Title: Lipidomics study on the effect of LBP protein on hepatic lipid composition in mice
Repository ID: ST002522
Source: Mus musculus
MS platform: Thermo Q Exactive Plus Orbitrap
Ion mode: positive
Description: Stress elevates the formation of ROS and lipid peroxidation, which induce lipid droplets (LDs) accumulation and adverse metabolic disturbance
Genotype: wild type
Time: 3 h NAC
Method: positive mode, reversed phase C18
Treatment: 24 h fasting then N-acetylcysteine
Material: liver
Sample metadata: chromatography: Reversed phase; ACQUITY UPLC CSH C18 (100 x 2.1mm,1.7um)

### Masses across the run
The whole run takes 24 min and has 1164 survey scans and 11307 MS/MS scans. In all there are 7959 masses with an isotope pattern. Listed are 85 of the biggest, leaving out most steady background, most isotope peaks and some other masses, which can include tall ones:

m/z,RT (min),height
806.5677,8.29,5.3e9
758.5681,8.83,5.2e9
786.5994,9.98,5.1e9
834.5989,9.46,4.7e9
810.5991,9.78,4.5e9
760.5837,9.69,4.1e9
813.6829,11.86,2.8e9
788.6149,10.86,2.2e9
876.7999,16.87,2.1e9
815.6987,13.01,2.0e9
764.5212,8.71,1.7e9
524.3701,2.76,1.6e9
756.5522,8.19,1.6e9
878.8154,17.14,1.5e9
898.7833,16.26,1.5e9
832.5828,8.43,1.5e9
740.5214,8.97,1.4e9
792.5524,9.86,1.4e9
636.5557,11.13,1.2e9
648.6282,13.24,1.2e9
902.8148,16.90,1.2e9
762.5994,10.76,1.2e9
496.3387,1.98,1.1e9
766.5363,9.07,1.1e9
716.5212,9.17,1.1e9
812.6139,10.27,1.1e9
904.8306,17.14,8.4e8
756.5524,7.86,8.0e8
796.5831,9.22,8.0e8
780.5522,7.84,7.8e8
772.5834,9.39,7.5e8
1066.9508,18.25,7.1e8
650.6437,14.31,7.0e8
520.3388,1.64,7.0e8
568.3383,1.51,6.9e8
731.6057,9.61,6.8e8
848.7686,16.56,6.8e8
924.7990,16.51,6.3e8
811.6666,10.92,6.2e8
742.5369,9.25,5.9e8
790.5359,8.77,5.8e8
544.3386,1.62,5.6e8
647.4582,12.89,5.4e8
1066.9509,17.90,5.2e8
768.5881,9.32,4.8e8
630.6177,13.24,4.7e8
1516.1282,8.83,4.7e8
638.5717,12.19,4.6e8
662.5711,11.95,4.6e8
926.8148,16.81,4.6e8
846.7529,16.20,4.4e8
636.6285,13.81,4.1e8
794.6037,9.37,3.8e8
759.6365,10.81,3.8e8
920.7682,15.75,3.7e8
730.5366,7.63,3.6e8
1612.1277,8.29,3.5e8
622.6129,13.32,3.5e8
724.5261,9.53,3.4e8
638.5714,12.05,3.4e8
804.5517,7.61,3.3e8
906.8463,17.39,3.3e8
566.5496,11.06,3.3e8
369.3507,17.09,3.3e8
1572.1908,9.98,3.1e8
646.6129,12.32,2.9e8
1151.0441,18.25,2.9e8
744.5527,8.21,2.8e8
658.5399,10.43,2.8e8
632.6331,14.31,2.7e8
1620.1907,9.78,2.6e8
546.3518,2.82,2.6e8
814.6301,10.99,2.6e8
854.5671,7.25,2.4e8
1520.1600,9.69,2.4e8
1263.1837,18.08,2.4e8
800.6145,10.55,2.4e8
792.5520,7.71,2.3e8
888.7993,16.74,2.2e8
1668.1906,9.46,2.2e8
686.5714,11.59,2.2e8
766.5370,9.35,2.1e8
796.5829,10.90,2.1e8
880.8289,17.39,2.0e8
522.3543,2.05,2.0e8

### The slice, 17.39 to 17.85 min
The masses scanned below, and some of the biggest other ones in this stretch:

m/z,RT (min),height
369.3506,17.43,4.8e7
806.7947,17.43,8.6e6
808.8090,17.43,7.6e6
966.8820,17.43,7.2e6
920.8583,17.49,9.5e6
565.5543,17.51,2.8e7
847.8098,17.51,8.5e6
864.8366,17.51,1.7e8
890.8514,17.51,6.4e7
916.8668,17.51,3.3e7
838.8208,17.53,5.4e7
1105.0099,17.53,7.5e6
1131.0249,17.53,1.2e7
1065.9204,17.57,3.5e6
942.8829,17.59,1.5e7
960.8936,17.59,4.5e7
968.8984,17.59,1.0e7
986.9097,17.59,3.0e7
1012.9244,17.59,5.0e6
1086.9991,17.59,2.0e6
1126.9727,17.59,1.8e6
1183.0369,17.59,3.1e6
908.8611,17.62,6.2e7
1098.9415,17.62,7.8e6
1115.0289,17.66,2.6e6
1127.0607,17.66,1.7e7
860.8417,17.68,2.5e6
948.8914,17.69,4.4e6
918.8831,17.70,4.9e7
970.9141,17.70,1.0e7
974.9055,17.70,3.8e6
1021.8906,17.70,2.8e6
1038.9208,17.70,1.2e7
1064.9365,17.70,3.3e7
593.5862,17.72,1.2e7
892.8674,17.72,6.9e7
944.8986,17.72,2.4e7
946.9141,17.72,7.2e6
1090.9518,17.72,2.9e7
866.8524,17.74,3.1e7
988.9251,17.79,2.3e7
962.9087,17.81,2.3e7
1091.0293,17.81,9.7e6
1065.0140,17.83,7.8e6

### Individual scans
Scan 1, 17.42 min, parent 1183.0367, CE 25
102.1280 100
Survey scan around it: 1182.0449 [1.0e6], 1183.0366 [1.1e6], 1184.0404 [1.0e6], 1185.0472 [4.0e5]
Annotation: Tentative composition C75H138NO8+. The selected precursor is its M+2 isotope peak.

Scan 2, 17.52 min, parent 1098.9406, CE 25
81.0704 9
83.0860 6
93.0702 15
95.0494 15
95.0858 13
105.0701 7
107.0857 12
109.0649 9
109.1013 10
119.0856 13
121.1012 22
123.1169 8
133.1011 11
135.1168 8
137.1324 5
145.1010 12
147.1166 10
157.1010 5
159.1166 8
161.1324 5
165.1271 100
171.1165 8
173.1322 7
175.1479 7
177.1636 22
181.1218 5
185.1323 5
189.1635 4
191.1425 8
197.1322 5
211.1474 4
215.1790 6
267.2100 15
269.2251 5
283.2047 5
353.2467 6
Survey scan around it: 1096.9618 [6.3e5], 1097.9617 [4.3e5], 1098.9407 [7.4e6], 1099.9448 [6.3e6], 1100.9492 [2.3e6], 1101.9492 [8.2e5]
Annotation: By mass alone: 173.1322 C13H17+, 171.1165 C13H15+, 159.1166 C12H15+, 157.1010 C12H13+, 147.1166 C11H15+, 145.1010 C11H13+, 135.1168 C10H15+, 133.1011 C10H13+, 123.1169 C9H15+, 121.1012 C9H13+, 119.0856 C9H11+, 109.1013 C8H13+, 109.0649 C7H9O+, 107.0857 C8H11+, 105.0701 C8H9+, 95.0858 C7H11+, 95.0494 C6H7O+, 93.0702 C7H9+, 83.0860 C6H11+, 81.0704 C6H9+.

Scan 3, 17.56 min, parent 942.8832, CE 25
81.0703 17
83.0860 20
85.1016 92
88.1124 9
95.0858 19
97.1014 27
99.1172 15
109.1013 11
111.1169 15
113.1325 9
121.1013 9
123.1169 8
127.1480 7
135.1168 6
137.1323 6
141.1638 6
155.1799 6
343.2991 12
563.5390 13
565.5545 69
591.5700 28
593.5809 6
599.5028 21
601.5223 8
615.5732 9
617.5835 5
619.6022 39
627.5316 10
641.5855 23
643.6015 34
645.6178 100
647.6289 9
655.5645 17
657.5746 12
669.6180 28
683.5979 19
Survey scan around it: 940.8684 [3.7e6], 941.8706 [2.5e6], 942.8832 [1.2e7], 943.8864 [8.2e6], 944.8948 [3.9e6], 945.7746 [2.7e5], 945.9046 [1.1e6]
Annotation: Composition C61H116NO5+; not identified further. Another ion of the same compound would help confirm this.
Assigned peaks: 669.6180 = C45H81O3+ | 645.6178 = C43H81O3+ | 643.6015 = C43H79O3+ | 641.5855 = C43H77O3+ | 619.6022 = C41H79O3+ | 615.5732 = C41H75O3+ | 601.5223 = C39H69O4+ | 591.5700 = C39H75O3+ | 565.5545 = C37H73O3+ | 563.5390 = C37H71O3+ | 343.2991 = C24H39O+ | 155.1799 = C11H23+ | 141.1638 = C10H21+ | 137.1323 = C10H17+ | 135.1168 = C10H15+ | 127.1480 = C9H19+ | 123.1169 = C9H15+ | 121.1013 = C9H13+ | 113.1325 = C8H17+ | 111.1169 = C8H15+ | 109.1013 = C8H13+ | 99.1172 = C7H15+ | 97.1014 = C7H13+ | 95.0858 = C7H11+ | 88.1124 = C5H14N+ | 85.1016 = C6H13+ | 83.0860 = C6H11+ | 81.0703 = C6H9+

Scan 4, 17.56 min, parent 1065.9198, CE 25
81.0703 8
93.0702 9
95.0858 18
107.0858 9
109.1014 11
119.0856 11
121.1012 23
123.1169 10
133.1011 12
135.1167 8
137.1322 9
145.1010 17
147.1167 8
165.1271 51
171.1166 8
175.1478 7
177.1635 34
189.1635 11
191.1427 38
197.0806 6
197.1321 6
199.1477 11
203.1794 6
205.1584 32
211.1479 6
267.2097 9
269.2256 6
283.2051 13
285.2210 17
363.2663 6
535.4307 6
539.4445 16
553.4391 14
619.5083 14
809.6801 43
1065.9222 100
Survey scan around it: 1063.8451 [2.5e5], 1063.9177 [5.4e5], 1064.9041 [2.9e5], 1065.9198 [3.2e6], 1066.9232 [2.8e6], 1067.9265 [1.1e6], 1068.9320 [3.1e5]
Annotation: Tentative composition C67H126KO6+.
Assigned peaks: 1065.9222 = C67H126KO6+ precursor | 809.6801 = C51H94KO4+ | 619.5083 = C37H72KO4+ | 363.2663 = C21H40KO2+ | 285.2210 = C20H29O+ | 267.2097 = C15H32KO+ | 211.1479 = C16H19+ | 205.1584 = C14H21O+ | 203.1794 = C15H23+ | 199.1477 = C15H19+ | 197.1321 = C15H17+ | 197.0806 = C10H13O4+ | 191.1427 = C13H19O+ | 189.1635 = C14H21+ | 177.1635 = C13H21+ | 175.1478 = C13H19+ | 171.1166 = C13H15+ | 165.1271 = C11H17O+ | 147.1167 = C11H15+ | 145.1010 = C11H13+ | 137.1322 = C10H17+ | 135.1167 = C10H15+ | 133.1011 = C10H13+ | 123.1169 = C9H15+ | 121.1012 = C9H13+ | 119.0856 = C9H11+ | 109.1014 = C8H13+ | 107.0858 = C8H11+ | 95.0858 = C7H11+ | 93.0702 = C7H9+ | 81.0703 = C6H9+

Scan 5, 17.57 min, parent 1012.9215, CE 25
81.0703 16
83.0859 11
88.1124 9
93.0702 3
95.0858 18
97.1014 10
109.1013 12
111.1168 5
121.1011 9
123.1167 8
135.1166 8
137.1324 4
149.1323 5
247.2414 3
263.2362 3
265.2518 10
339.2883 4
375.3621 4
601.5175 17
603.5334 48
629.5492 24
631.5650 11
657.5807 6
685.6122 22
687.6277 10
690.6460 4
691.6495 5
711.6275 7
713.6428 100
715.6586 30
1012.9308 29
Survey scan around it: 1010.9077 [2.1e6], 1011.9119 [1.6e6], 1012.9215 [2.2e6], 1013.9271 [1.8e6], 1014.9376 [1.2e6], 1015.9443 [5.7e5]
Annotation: [M+NH4]+ of TG 62:4, C65H118O6 (rule-based lipid annotation).
Assigned peaks: 1012.9308 = C65H122NO6+ precursor | 715.6586 = C47H87O4+ | 713.6428 = C47H85O4+ | 711.6275 = C47H83O4+ | 687.6277 = C45H83O4+ | 685.6122 = C45H81O4+ | 657.5807 = C43H77O4+ | 631.5650 = C41H75O4+ | 629.5492 = C41H73O4+ | 603.5334 = C39H71O4+ | 601.5175 = C39H69O4+ | 375.3621 = C26H47O+ | 149.1323 = C11H17+ | 135.1166 = C10H15+ | 123.1167 = C9H15+ | 121.1011 = C9H13+ | 111.1168 = C8H15+ | 109.1013 = C8H13+ | 97.1014 = C7H13+ | 95.0858 = C7H11+ | 88.1124 = C5H14N+ | 83.0859 = C6H11+ | 81.0703 = C6H9+

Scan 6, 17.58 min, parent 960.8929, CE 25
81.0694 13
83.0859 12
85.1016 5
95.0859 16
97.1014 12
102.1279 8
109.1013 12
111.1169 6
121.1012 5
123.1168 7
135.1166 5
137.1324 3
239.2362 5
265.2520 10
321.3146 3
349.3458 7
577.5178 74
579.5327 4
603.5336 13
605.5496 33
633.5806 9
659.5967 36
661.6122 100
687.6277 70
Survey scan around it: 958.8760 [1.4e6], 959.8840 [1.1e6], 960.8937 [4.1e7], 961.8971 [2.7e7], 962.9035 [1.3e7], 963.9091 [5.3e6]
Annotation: triacylglycerol; TG 58:2; C61H114O6; [M+NH4]+.
Assigned peaks: 687.6277 = C45H83O4+ | 661.6122 = C43H81O4+ | 659.5967 = C43H79O4+ | 633.5806 = C41H77O4+ | 605.5496 = C39H73O4+ | 603.5336 = C39H71O4+ | 577.5178 = C37H69O4+ | 349.3458 = C24H45O+ | 265.2520 = C18H33O+ | 135.1166 = C10H15+ | 123.1168 = C9H15+ | 121.1012 = C9H13+ | 111.1169 = C8H15+ | 109.1013 = C8H13+ | 102.1279 = C6H16N+ | 97.1014 = C7H13+ | 95.0859 = C7H11+ | 85.1016 = C6H13+ | 83.0859 = C6H11+ | 81.0694 = C6H9+

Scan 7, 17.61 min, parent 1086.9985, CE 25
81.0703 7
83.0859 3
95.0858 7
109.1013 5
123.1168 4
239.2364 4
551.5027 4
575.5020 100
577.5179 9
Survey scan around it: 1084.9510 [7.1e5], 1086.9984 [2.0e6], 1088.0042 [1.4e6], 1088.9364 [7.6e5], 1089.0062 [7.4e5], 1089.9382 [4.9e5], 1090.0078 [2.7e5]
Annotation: Tentative composition C69H132NO7+. Another ion of the same compound would help confirm this. Some main peaks are unassigned, so the spectrum may be mixed.

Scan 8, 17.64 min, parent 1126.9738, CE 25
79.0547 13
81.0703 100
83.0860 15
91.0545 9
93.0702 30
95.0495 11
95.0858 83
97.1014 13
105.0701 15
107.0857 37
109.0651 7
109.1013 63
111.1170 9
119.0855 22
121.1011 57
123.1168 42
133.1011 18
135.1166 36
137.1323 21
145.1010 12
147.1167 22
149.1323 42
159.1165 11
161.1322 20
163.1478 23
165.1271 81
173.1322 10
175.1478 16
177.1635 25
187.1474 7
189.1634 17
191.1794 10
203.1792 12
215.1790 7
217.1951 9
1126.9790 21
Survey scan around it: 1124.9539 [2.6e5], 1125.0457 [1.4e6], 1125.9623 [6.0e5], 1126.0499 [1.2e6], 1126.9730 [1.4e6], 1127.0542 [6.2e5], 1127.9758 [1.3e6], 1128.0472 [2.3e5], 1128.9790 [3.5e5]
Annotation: By mass alone: 173.1322 C13H17+, 163.1478 C12H19+, 161.1322 C12H17+, 159.1165 C12H15+, 149.1323 C11H17+, 147.1167 C11H15+, 145.1010 C11H13+, 137.1323 C10H17+, 135.1166 C10H15+, 133.1011 C10H13+, 123.1168 C9H15+, 121.1011 C9H13+, 119.0855 C9H11+, 111.1170 C8H15+, 109.1013 C8H13+, 109.0651 C7H9O+, 107.0857 C8H11+, 105.0701 C8H9+, 97.1014 C7H13+, 95.0858 C7H11+, 95.0495 C6H7O+, 93.0702 C7H9+, 91.0545 C7H7+, 83.0860 C6H11+, 81.0703 C6H9+, 79.0547 C6H7+.

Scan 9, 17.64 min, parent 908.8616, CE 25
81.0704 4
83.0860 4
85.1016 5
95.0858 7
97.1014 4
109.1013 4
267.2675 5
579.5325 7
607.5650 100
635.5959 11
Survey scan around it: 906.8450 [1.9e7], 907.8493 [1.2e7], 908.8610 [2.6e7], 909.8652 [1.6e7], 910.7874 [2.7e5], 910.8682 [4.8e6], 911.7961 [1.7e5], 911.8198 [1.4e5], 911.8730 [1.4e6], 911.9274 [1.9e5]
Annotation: triacylglycerol; TG 54:0; C57H110O6; [M+NH4]+.
Assigned peaks: 635.5959 = C41H79O4+ | 607.5650 = C39H75O4+ | 267.2675 = C18H35O+ | 109.1013 = C8H13+ | 97.1014 = C7H13+ | 95.0858 = C7H11+ | 85.1016 = C6H13+ | 81.0704 = C6H9+

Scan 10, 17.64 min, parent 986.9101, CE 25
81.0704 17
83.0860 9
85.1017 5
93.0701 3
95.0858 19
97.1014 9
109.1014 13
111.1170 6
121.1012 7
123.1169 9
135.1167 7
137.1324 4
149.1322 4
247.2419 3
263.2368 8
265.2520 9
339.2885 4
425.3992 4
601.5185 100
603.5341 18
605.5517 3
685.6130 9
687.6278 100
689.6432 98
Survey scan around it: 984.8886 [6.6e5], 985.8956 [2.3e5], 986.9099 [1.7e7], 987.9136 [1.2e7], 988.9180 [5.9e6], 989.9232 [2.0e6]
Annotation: Lipid: TG 60:3 (C63H116O6, [M+NH4]+).
Assigned peaks: 689.6432 = C45H85O4+ | 687.6278 = C45H83O4+ | 685.6130 = C45H81O4+ | 603.5341 = C39H71O4+ | 601.5185 = C39H69O4+ | 265.2520 = C18H33O+ | 263.2368 = C18H31O+ | 137.1324 = C10H17+ | 135.1167 = C10H15+ | 123.1169 = C9H15+ | 121.1012 = C9H13+ | 111.1170 = C8H15+ | 109.1014 = C8H13+ | 97.1014 = C7H13+ | 95.0858 = C7H11+ | 85.1017 = C6H13+ | 83.0860 = C6H11+ | 81.0704 = C6H9+

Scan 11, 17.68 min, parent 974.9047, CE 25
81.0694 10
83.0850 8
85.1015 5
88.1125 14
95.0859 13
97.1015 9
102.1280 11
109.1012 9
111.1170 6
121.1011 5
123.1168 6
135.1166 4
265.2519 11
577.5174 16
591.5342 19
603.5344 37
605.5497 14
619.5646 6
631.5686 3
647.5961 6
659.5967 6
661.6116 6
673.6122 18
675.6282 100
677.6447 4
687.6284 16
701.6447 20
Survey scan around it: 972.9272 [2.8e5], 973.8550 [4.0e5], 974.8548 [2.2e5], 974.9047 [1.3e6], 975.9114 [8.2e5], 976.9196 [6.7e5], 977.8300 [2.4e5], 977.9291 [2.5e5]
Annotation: Composition C62H120NO6+; not identified further. Class: Glycerolipids.
Assigned peaks: 701.6447 = C46H85O4+ | 687.6284 = C45H83O4+ | 675.6282 = C44H83O4+ | 673.6122 = C44H81O4+ | 661.6116 = C43H81O4+ | 659.5967 = C43H79O4+ | 647.5961 = C42H79O4+ | 619.5646 = C40H75O4+ | 605.5497 = C39H73O4+ | 603.5344 = C39H71O4+ | 591.5342 = C38H71O4+ | 577.5174 = C37H69O4+ | 265.2519 = C18H33O+ | 135.1166 = C10H15+ | 123.1168 = C9H15+ | 121.1011 = C9H13+ | 111.1170 = C8H15+ | 109.1012 = C8H13+ | 97.1015 = C7H13+ | 95.0859 = C7H11+ | 85.1015 = C6H13+ | 83.0850 = C6H11+ | 81.0694 = C6H9+

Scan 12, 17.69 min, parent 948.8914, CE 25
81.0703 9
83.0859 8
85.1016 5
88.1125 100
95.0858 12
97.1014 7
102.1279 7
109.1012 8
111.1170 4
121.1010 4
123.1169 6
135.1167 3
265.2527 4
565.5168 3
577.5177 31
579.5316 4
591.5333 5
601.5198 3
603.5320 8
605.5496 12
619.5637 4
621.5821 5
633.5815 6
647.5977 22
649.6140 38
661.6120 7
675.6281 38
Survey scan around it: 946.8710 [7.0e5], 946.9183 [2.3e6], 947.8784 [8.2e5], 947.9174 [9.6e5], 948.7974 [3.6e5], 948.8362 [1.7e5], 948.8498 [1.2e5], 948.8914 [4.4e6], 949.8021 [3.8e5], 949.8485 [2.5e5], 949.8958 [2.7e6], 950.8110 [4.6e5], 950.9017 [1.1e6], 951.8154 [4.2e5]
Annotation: Composition C60H118NO6+; not identified further. Class: Glycerolipids.
Assigned peaks: 675.6281 = C44H83O4+ | 661.6120 = C43H81O4+ | 649.6140 = C42H81O4+ | 647.5977 = C42H79O4+ | 633.5815 = C41H77O4+ | 621.5821 = C40H77O4+ | 605.5496 = C39H73O4+ | 591.5333 = C38H71O4+ | 577.5177 = C37H69O4+ | 265.2527 = C18H33O+ | 123.1169 = C9H15+ | 111.1170 = C8H15+ | 109.1012 = C8H13+ | 97.1014 = C7H13+ | 95.0858 = C7H11+ | 85.1016 = C6H13+ | 83.0859 = C6H11+ | 81.0703 = C6H9+

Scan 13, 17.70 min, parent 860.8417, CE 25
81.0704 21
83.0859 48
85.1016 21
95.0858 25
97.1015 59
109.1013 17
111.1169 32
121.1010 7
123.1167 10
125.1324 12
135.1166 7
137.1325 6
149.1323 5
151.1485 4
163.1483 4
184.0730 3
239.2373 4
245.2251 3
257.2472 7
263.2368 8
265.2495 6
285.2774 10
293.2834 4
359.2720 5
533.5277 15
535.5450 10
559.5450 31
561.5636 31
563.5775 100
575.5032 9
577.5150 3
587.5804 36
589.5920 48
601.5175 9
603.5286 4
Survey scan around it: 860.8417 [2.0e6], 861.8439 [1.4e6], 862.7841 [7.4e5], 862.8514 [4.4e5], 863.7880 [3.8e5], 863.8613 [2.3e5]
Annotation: Tentative composition C56H110NO4+.
Assigned peaks: 589.5920 = C40H77O2+ | 563.5775 = C38H75O2+ | 561.5636 = C38H73O2+ | 559.5450 = C38H71O2+ | 535.5450 = C36H71O2+ | 533.5277 = C36H69O2+ | 293.2834 = C20H37O+ | 263.2368 = C18H31O+ | 257.2472 = C16H33O2+ | 163.1483 = C12H19+ | 149.1323 = C11H17+ | 137.1325 = C10H17+ | 135.1166 = C10H15+ | 125.1324 = C9H17+ | 123.1167 = C9H15+ | 121.1010 = C9H13+ | 111.1169 = C8H15+ | 109.1013 = C8H13+ | 97.1015 = C7H13+ | 95.0858 = C7H11+ | 85.1016 = C6H13+ | 83.0859 = C6H11+ | 81.0704 = C6H9+

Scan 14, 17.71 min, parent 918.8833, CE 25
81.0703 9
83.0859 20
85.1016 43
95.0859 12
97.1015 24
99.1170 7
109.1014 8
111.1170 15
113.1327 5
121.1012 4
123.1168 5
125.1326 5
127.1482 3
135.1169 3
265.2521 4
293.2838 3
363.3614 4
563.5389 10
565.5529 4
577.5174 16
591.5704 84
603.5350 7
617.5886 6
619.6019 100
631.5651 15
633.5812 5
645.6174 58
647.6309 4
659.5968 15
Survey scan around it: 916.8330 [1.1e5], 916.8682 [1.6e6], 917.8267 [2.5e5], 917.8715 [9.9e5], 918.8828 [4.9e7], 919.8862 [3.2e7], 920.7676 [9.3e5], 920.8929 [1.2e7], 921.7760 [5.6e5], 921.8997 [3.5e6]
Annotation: Likely formula C59H112O5 ([M+NH4]+, ion C59H116NO5+).
Assigned peaks: 645.6174 = C43H81O3+ | 633.5812 = C41H77O4+ | 619.6019 = C41H79O3+ | 617.5886 = C41H77O3+ | 591.5704 = C39H75O3+ | 577.5174 = C37H69O4+ | 563.5389 = C37H71O3+ | 125.1326 = C9H17+ | 123.1168 = C9H15+ | 113.1327 = C8H17+ | 111.1170 = C8H15+ | 109.1014 = C8H13+ | 99.1170 = C7H15+ | 97.1015 = C7H13+ | 95.0859 = C7H11+ | 85.1016 = C6H13+ | 83.0859 = C6H11+ | 81.0703 = C6H9+

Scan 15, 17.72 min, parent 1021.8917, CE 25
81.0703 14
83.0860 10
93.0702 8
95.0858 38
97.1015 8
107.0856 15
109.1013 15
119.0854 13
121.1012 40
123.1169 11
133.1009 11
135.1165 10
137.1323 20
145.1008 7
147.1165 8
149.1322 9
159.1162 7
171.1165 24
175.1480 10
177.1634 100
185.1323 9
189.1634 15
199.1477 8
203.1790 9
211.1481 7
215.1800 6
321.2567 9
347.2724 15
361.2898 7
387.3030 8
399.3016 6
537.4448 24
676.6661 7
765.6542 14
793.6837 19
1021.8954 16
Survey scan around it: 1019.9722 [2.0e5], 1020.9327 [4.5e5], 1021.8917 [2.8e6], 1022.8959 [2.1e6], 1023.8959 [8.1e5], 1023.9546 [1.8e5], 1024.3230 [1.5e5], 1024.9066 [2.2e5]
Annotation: By mass alone: 171.1165 C13H15+, 149.1322 C11H17+, 147.1165 C11H15+, 145.1008 C11H13+, 137.1323 C10H17+, 135.1165 C10H15+, 133.1009 C10H13+, 123.1169 C9H15+, 121.1012 C9H13+, 119.0854 C9H11+, 109.1013 C8H13+, 107.0856 C8H11+, 97.1015 C7H13+, 95.0858 C7H11+, 93.0702 C7H9+, 83.0860 C6H11+, 81.0703 C6H9+.

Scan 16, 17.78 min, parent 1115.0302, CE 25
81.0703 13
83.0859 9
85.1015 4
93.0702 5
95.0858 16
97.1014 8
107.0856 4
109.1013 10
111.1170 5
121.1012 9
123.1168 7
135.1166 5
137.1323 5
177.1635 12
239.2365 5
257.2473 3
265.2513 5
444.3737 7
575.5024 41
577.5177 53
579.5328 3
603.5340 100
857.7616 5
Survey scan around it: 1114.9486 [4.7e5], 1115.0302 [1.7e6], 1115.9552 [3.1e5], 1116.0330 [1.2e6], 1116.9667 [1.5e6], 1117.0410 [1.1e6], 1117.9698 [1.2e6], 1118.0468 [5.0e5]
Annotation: Tentative composition C71H136NO7+. Another ion of the same compound would help confirm this. Some main peaks are unassigned, so the spectrum may be mixed.

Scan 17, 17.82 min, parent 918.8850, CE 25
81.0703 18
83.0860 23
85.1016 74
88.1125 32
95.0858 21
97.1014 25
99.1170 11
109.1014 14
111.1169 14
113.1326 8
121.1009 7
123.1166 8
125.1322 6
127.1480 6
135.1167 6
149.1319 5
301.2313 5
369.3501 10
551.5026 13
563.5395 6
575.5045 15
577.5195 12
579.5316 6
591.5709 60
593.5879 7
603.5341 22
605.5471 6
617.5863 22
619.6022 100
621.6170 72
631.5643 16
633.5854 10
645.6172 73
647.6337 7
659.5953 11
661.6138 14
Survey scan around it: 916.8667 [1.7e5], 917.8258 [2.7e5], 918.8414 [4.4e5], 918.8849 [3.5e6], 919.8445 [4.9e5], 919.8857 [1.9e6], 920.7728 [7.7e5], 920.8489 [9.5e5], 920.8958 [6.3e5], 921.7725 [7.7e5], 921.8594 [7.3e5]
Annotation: Composition C59H116NO5+; not identified further. Class: Glycerolipids.
Assigned peaks: 661.6138 = C43H81O4+ | 647.6337 = C43H83O3+ | 645.6172 = C43H81O3+ | 633.5854 = C41H77O4+ | 621.6170 = C41H81O3+ | 619.6022 = C41H79O3+ | 617.5863 = C41H77O3+ | 593.5879 = C39H77O3+ | 591.5709 = C39H75O3+ | 577.5195 = C37H69O4+ | 563.5395 = C37H71O3+ | 551.5026 = C35H67O4+ | 149.1319 = C11H17+ | 135.1167 = C10H15+ | 127.1480 = C9H19+ | 125.1322 = C9H17+ | 123.1166 = C9H15+ | 121.1009 = C9H13+ | 113.1326 = C8H17+ | 111.1169 = C8H15+ | 109.1014 = C8H13+ | 99.1170 = C7H15+ | 97.1014 = C7H13+ | 95.0858 = C7H11+ | 85.1016 = C6H13+ | 83.0860 = C6H11+ | 81.0703 = C6H9+

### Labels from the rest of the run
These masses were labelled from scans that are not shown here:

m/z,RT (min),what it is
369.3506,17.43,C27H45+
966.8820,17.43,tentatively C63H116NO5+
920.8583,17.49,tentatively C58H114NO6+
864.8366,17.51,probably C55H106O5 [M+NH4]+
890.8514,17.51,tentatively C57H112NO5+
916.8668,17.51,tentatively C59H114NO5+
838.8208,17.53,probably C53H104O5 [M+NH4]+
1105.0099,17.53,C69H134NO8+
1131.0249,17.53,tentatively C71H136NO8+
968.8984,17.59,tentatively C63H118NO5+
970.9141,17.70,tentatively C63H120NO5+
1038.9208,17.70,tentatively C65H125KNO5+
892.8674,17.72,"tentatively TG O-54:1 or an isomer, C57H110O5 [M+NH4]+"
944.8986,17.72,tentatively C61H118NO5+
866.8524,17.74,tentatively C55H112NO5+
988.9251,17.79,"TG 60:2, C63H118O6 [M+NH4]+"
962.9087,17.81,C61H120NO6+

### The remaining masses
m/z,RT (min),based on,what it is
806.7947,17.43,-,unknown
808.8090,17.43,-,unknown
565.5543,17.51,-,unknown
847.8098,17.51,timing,probably [M+H]+ of the molecule that gives 864.8366 (C55H106O5)
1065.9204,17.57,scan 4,tentatively C67H126KO6+
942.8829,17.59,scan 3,probably C61H116NO5+
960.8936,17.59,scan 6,"TG 58:2, C61H114O6 [M+NH4]+"
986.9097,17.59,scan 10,"TG 60:3, C63H116O6 [M+NH4]+"
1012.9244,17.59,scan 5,"TG 62:4, C65H118O6 [M+NH4]+"
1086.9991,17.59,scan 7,tentatively C69H132NO7+ (the spectrum may be mixed)
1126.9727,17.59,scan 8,unknown
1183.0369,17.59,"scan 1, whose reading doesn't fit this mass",unknown
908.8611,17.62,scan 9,"TG 54:0, C57H110O6 [M+NH4]+"
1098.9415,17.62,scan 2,unknown
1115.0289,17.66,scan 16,tentatively C71H136NO7+ (the spectrum may be mixed)
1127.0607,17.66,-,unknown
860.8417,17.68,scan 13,tentatively C56H110NO4+
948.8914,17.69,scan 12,C60H118NO6+
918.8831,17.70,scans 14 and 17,probably C59H112O5 [M+NH4]+
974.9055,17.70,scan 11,C62H120NO6+
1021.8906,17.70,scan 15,unknown
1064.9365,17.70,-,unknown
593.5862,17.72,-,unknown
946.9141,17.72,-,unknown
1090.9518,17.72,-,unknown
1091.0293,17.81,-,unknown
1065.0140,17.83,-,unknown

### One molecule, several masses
- At 17.51 min, 2 masses probably come from one molecule, C55H106O5: 864.8366 [M+NH4]+ and 847.8098 [M+H]+.